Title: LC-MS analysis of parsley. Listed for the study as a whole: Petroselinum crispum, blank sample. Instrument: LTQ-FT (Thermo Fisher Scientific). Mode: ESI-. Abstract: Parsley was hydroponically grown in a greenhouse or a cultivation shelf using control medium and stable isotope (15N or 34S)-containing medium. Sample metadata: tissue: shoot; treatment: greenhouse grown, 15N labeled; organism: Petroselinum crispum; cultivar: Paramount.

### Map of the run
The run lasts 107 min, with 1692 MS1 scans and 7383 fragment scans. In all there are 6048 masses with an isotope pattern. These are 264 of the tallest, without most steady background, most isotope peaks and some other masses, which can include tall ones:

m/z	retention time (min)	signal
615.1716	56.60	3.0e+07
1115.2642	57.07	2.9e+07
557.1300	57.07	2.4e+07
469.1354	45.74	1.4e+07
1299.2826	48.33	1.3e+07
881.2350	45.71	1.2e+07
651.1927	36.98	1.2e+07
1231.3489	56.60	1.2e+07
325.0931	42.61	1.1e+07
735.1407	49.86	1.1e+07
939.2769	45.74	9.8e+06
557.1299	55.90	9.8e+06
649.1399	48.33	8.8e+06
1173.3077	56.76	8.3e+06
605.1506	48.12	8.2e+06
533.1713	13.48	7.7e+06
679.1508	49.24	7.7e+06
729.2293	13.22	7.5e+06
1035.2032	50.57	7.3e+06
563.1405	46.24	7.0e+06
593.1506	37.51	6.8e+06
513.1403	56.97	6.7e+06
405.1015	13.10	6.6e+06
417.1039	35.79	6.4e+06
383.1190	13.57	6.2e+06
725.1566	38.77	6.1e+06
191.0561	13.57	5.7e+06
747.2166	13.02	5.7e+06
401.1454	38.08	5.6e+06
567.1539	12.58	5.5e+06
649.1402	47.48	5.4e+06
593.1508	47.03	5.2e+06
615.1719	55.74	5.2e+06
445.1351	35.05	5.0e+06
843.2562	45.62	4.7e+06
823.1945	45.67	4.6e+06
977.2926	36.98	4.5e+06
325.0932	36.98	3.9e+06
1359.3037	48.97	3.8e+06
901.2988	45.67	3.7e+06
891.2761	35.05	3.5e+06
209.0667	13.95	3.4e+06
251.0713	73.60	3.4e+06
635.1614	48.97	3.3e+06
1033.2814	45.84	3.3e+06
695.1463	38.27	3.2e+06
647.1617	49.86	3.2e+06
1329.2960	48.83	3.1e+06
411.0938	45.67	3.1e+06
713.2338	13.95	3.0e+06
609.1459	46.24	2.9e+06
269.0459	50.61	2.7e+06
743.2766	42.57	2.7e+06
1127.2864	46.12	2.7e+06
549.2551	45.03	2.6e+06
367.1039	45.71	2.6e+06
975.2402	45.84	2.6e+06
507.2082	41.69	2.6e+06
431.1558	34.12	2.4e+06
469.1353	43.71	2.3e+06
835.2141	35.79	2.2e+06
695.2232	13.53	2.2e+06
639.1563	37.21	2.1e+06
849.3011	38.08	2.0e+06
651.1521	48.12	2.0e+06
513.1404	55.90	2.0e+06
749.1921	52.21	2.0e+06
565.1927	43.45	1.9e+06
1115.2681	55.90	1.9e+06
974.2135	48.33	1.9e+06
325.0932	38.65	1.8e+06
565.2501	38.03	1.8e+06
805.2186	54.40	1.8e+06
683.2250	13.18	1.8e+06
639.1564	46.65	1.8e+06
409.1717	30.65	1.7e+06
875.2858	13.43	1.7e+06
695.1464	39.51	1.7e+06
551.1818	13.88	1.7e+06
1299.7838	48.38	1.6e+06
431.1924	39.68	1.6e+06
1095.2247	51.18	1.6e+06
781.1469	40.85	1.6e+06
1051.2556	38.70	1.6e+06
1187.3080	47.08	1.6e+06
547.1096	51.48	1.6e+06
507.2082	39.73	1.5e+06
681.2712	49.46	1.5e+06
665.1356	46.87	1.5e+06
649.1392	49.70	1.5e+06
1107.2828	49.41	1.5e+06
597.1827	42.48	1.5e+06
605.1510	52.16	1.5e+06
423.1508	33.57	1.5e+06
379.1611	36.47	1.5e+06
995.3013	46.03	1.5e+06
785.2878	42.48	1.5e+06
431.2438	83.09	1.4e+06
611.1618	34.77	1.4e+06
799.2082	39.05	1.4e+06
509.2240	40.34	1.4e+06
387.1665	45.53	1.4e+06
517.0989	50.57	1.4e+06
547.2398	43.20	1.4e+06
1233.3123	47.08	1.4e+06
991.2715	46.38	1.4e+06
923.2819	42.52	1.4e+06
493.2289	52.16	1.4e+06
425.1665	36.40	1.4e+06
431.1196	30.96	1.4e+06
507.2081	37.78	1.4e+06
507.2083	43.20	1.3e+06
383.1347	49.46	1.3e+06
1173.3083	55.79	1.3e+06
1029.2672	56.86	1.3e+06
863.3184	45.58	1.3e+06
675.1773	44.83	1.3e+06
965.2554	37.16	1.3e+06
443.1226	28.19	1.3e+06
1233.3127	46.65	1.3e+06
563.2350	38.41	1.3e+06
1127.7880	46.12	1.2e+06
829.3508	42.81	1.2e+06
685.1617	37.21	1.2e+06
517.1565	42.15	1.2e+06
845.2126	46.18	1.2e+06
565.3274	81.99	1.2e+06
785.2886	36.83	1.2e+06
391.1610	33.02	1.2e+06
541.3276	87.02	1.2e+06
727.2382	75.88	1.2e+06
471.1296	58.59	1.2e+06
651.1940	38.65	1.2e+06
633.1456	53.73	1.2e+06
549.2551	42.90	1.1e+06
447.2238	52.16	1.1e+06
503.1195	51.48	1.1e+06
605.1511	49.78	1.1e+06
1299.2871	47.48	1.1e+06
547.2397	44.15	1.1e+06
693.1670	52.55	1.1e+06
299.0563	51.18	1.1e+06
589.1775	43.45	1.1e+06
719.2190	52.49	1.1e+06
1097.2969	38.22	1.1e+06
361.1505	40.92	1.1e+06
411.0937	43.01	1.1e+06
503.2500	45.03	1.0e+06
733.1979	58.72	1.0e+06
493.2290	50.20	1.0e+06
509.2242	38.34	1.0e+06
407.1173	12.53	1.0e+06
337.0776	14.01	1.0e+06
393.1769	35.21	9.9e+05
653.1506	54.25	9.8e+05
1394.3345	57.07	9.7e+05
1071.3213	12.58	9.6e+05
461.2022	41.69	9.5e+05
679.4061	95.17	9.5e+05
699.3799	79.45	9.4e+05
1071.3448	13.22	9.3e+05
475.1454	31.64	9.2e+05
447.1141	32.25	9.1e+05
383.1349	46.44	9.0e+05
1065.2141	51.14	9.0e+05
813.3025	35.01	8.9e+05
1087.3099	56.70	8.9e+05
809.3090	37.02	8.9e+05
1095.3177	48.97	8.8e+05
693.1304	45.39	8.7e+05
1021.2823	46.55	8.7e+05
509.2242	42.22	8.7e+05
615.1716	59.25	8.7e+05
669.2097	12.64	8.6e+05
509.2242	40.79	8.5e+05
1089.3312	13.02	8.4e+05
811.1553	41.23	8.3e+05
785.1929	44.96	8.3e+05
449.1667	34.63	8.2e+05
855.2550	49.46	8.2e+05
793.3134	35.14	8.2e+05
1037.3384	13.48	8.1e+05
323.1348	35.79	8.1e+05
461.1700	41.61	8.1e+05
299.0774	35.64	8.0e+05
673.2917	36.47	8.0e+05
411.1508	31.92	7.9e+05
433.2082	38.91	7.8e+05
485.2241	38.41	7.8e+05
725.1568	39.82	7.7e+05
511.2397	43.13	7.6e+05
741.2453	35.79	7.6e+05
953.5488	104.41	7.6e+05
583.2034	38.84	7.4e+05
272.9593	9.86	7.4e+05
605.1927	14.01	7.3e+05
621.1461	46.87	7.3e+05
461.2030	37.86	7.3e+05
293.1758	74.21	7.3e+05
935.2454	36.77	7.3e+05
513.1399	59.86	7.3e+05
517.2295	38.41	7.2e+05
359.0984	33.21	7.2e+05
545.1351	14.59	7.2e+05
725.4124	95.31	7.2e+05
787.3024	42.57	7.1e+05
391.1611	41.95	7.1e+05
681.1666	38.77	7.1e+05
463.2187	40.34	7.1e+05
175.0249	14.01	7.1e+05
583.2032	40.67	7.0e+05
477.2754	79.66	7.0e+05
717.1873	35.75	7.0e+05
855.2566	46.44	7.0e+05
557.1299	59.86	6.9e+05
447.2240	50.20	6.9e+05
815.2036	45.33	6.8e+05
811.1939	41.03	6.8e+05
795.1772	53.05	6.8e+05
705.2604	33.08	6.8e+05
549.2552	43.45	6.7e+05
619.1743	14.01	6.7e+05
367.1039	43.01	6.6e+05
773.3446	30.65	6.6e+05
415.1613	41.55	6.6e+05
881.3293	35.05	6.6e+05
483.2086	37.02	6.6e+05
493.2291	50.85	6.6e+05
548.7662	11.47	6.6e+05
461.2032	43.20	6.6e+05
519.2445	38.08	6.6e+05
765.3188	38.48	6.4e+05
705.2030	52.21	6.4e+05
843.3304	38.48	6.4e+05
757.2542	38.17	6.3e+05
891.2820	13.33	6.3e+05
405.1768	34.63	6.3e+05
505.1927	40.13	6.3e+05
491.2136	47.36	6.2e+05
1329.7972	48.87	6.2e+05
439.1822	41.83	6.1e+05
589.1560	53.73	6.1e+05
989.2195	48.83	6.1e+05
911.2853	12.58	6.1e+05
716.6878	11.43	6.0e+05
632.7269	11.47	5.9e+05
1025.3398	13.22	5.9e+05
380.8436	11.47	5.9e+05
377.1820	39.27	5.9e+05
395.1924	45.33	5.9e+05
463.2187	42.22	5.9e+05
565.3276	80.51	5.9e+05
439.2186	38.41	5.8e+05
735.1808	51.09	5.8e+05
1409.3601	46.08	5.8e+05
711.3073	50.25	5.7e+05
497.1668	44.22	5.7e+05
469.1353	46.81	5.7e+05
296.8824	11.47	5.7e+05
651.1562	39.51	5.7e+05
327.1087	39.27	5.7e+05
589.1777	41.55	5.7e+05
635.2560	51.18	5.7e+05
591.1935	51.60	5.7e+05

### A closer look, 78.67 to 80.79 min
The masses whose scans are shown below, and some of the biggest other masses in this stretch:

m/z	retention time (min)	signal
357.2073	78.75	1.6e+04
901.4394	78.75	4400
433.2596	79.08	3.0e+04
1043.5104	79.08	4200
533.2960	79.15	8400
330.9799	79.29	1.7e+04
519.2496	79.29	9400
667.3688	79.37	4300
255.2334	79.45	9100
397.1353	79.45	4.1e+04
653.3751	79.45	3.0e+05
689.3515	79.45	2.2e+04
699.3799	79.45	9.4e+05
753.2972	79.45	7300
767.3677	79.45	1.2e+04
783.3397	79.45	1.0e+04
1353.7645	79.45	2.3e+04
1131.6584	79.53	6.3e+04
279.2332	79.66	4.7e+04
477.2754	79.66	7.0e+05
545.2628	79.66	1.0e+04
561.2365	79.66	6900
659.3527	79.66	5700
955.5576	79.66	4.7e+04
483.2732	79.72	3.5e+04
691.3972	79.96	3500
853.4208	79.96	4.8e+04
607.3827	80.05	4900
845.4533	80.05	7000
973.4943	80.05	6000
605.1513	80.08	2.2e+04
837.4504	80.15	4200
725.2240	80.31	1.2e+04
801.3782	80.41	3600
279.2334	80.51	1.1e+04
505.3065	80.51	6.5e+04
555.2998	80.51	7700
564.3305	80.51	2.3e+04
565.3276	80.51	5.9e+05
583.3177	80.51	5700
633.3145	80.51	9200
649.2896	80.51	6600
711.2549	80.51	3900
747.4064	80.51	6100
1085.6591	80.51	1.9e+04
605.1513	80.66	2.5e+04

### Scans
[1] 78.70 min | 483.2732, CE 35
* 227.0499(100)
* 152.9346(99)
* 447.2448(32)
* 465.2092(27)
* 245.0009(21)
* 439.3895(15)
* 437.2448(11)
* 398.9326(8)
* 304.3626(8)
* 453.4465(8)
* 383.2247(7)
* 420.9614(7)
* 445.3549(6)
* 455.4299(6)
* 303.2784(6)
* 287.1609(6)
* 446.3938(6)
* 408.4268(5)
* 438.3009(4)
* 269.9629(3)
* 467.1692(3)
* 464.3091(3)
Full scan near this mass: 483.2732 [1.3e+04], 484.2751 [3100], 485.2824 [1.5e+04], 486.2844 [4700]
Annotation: Tentative composition C22H44O9P-. A better scan would help confirm this. Much of the strong signal is not assigned to this ion.

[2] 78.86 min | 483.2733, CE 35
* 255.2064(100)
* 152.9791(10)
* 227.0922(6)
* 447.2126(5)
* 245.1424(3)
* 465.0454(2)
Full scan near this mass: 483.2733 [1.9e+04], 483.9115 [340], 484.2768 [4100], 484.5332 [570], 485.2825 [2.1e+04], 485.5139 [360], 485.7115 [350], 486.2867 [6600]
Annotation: Tentative composition C22H44O9P-. A better scan would help confirm this. Much of the strong signal is not assigned to this ion.

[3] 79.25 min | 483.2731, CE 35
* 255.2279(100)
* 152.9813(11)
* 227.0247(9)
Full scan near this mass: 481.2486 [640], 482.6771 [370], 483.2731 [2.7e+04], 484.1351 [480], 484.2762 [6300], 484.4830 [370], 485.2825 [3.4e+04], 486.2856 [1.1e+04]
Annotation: Tentative composition C22H44O9P-. Much of the strong signal is not assigned to this ion.

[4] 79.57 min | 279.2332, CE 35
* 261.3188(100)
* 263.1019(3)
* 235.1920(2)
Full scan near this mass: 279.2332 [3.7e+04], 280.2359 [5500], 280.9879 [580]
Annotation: Tentative composition C18H31O2-. A better scan would help confirm this. Much of the strong signal is not assigned to this ion.

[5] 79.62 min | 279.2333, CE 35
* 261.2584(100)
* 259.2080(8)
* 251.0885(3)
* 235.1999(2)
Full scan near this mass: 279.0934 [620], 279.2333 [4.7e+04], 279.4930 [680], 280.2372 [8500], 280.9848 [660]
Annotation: Tentative composition C18H31O2-. A better scan would help confirm this. Much of the strong signal is not assigned to this ion.

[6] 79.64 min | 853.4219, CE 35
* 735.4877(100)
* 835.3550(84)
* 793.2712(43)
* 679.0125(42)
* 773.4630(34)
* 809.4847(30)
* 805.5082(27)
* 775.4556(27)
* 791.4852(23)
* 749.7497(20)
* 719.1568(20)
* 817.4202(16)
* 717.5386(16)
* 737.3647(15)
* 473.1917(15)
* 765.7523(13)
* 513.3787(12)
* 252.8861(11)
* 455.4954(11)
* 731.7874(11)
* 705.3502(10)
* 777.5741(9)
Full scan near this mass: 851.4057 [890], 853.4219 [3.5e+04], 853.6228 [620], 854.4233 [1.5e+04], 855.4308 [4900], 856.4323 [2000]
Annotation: Tentative composition C43H65O17-. A better scan would help confirm this. Much of the strong signal is not assigned to this ion.

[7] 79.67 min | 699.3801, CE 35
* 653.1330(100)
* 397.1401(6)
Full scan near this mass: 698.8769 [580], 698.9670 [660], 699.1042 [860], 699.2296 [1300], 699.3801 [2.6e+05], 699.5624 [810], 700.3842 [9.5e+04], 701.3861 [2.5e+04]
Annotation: Tentative composition C32H59O16-. Much of the strong signal is not assigned to this ion.

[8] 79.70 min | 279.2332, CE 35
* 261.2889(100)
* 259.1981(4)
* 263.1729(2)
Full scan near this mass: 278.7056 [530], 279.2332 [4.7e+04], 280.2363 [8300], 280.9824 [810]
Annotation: Tentative composition C18H31O2-. Much of the strong signal is not assigned to this ion.

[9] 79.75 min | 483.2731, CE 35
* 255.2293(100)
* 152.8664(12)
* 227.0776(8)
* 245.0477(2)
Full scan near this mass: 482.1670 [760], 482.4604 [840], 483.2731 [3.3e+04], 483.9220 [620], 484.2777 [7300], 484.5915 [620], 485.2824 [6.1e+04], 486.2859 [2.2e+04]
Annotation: Tentative composition C22H44O9P-. Much of the strong signal is not assigned to this ion.

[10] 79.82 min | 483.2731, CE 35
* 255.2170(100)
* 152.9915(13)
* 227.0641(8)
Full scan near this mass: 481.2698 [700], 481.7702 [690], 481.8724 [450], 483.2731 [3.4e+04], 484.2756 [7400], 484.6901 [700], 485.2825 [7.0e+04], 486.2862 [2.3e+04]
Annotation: Tentative composition C22H44O9P-. A better scan would help confirm this. Much of the strong signal is not assigned to this ion.

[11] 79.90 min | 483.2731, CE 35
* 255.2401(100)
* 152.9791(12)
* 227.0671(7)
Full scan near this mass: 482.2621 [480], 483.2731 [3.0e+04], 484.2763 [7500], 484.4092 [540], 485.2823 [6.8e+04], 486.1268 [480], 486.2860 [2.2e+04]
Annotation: Tentative composition C22H44O9P-. A better scan would help confirm this. Much of the strong signal is not assigned to this ion.

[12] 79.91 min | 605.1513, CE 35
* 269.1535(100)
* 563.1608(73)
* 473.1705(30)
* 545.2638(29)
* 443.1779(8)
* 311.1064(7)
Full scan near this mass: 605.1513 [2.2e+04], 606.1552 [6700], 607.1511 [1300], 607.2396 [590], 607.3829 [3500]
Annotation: Ion formula C28H29O15-; adduct and structure open. A better scan would help confirm this. Much of the strong signal is not assigned to this ion.

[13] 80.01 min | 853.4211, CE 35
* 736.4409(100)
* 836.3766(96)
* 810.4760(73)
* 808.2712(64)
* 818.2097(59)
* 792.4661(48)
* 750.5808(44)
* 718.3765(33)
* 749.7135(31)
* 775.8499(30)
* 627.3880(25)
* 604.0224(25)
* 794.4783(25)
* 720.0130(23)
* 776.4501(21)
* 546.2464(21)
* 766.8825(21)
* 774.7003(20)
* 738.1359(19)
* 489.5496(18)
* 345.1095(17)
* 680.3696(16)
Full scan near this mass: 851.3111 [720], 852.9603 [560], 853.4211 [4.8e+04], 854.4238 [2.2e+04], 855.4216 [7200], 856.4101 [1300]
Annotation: Tentative composition C43H65O17-. Much of the strong signal is not assigned to this ion.

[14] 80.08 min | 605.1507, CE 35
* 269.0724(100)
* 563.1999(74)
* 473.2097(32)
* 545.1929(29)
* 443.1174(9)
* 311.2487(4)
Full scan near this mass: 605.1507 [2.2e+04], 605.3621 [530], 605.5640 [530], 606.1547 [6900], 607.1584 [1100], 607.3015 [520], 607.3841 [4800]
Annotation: Ion formula C28H29O15-; adduct and structure open. A better scan would help confirm this. Much of the strong signal is not assigned to this ion.

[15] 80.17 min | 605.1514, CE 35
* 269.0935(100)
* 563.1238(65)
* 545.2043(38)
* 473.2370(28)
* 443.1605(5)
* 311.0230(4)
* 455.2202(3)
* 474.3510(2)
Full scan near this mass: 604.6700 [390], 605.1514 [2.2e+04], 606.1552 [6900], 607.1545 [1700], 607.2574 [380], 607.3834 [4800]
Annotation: Tentative composition C28H29O15-. A better scan would help confirm this. Much of the strong signal is not assigned to this ion.

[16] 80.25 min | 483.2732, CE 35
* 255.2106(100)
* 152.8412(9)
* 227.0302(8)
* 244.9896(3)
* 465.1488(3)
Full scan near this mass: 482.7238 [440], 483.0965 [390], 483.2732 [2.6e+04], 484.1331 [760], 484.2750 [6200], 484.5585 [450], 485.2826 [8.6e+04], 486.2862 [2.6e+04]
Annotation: Tentative composition C22H44O9P-. A better scan would help confirm this.

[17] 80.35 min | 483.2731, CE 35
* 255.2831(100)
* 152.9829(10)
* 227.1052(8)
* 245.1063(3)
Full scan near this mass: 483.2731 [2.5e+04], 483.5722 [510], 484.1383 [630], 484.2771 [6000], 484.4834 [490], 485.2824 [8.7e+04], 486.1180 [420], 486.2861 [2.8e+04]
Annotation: Tentative composition C22H44O9P-. Much of the strong signal is not assigned to this ion.

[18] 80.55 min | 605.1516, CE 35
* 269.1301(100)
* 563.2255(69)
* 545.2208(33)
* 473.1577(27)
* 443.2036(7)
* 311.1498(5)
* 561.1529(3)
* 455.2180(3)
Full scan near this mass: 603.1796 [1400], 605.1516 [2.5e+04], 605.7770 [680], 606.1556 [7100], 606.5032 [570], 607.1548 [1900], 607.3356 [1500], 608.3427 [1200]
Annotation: Tentative composition C28H29O15-. A better scan would help confirm this. Much of the strong signal is not assigned to this ion.

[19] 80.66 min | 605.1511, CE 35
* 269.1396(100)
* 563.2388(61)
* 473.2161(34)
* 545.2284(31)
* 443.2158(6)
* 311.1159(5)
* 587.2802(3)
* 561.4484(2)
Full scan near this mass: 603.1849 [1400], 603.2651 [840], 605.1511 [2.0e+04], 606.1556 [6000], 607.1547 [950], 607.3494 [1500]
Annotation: Tentative composition C28H29O15-. A better scan would help confirm this. Much of the strong signal is not assigned to this ion.

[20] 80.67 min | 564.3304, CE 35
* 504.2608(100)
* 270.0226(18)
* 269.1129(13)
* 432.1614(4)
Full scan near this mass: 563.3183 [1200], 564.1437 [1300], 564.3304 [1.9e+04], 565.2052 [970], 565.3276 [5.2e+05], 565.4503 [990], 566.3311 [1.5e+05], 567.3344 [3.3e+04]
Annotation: Tentative composition C27H51NO9P-. A better scan would help confirm this. Much of the strong signal is not assigned to this ion.

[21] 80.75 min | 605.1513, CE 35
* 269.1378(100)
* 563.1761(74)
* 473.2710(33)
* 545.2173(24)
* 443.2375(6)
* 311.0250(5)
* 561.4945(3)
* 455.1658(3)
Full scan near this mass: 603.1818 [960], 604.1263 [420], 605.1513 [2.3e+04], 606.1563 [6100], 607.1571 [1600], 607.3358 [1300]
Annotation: Tentative composition C28H29O15-. A better scan would help confirm this. Much of the strong signal is not assigned to this ion.

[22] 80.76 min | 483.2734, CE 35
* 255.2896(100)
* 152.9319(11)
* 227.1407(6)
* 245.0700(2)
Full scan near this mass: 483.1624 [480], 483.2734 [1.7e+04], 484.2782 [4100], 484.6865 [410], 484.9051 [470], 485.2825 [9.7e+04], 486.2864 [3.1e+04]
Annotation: Tentative composition C22H44O9P-. A better scan would help confirm this. Much of the strong signal is not assigned to this ion.

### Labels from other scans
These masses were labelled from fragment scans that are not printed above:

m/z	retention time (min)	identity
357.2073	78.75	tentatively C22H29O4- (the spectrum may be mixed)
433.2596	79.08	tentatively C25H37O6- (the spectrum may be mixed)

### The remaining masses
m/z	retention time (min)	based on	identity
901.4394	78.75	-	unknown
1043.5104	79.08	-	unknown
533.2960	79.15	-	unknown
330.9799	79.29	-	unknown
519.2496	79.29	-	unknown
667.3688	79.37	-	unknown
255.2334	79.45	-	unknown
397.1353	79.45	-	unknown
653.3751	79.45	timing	probably [M-H]- of the molecule that gives 699.3799 (tentatively C31H58O14)
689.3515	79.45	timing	probably [M+Cl]- of the molecule that gives 699.3799 (tentatively C31H58O14)
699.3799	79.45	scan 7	tentatively C32H59O16- (the spectrum may be mixed), which with 653.3751, 689.3515 and 767.3677 fits [M+HCOO]- of C31H58O14
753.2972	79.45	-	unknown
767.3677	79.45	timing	probably [M+HCOO+HCOONa]- of the molecule that gives 699.3799 (tentatively C31H58O14)
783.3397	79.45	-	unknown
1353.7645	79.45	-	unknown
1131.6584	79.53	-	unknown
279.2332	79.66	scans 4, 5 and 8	tentatively C18H31O2- (the spectrum may be mixed)
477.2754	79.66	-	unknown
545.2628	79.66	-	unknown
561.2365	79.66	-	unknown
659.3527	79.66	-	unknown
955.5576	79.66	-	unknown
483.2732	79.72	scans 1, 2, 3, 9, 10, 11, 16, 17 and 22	tentatively C22H44O9P- (the spectrum may be mixed)
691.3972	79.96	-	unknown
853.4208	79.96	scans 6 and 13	tentatively C43H65O17- (the spectrum may be mixed)
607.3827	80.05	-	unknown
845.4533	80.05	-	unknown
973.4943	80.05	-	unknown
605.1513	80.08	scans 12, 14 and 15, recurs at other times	probably C28H29O15- (the spectrum may be mixed) (perhaps background, or a peak's tail)
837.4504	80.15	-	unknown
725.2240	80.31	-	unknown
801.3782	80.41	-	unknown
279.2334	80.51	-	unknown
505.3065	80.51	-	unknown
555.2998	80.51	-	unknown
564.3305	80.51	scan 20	tentatively C27H51NO9P- (the spectrum may be mixed)
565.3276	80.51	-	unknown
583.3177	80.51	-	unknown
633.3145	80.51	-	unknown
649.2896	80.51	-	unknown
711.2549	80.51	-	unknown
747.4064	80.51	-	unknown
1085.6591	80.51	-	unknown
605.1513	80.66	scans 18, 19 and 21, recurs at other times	tentatively C28H29O15- (the spectrum may be mixed) (perhaps background, or a peak's tail)

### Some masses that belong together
- At 79.45 min, 4 masses probably come from one molecule, C31H58O14: 699.3799 [M+HCOO]-, 653.3751 [M-H]-, 689.3515 [M+Cl]- and 767.3677 [M+HCOO+HCOONa]-.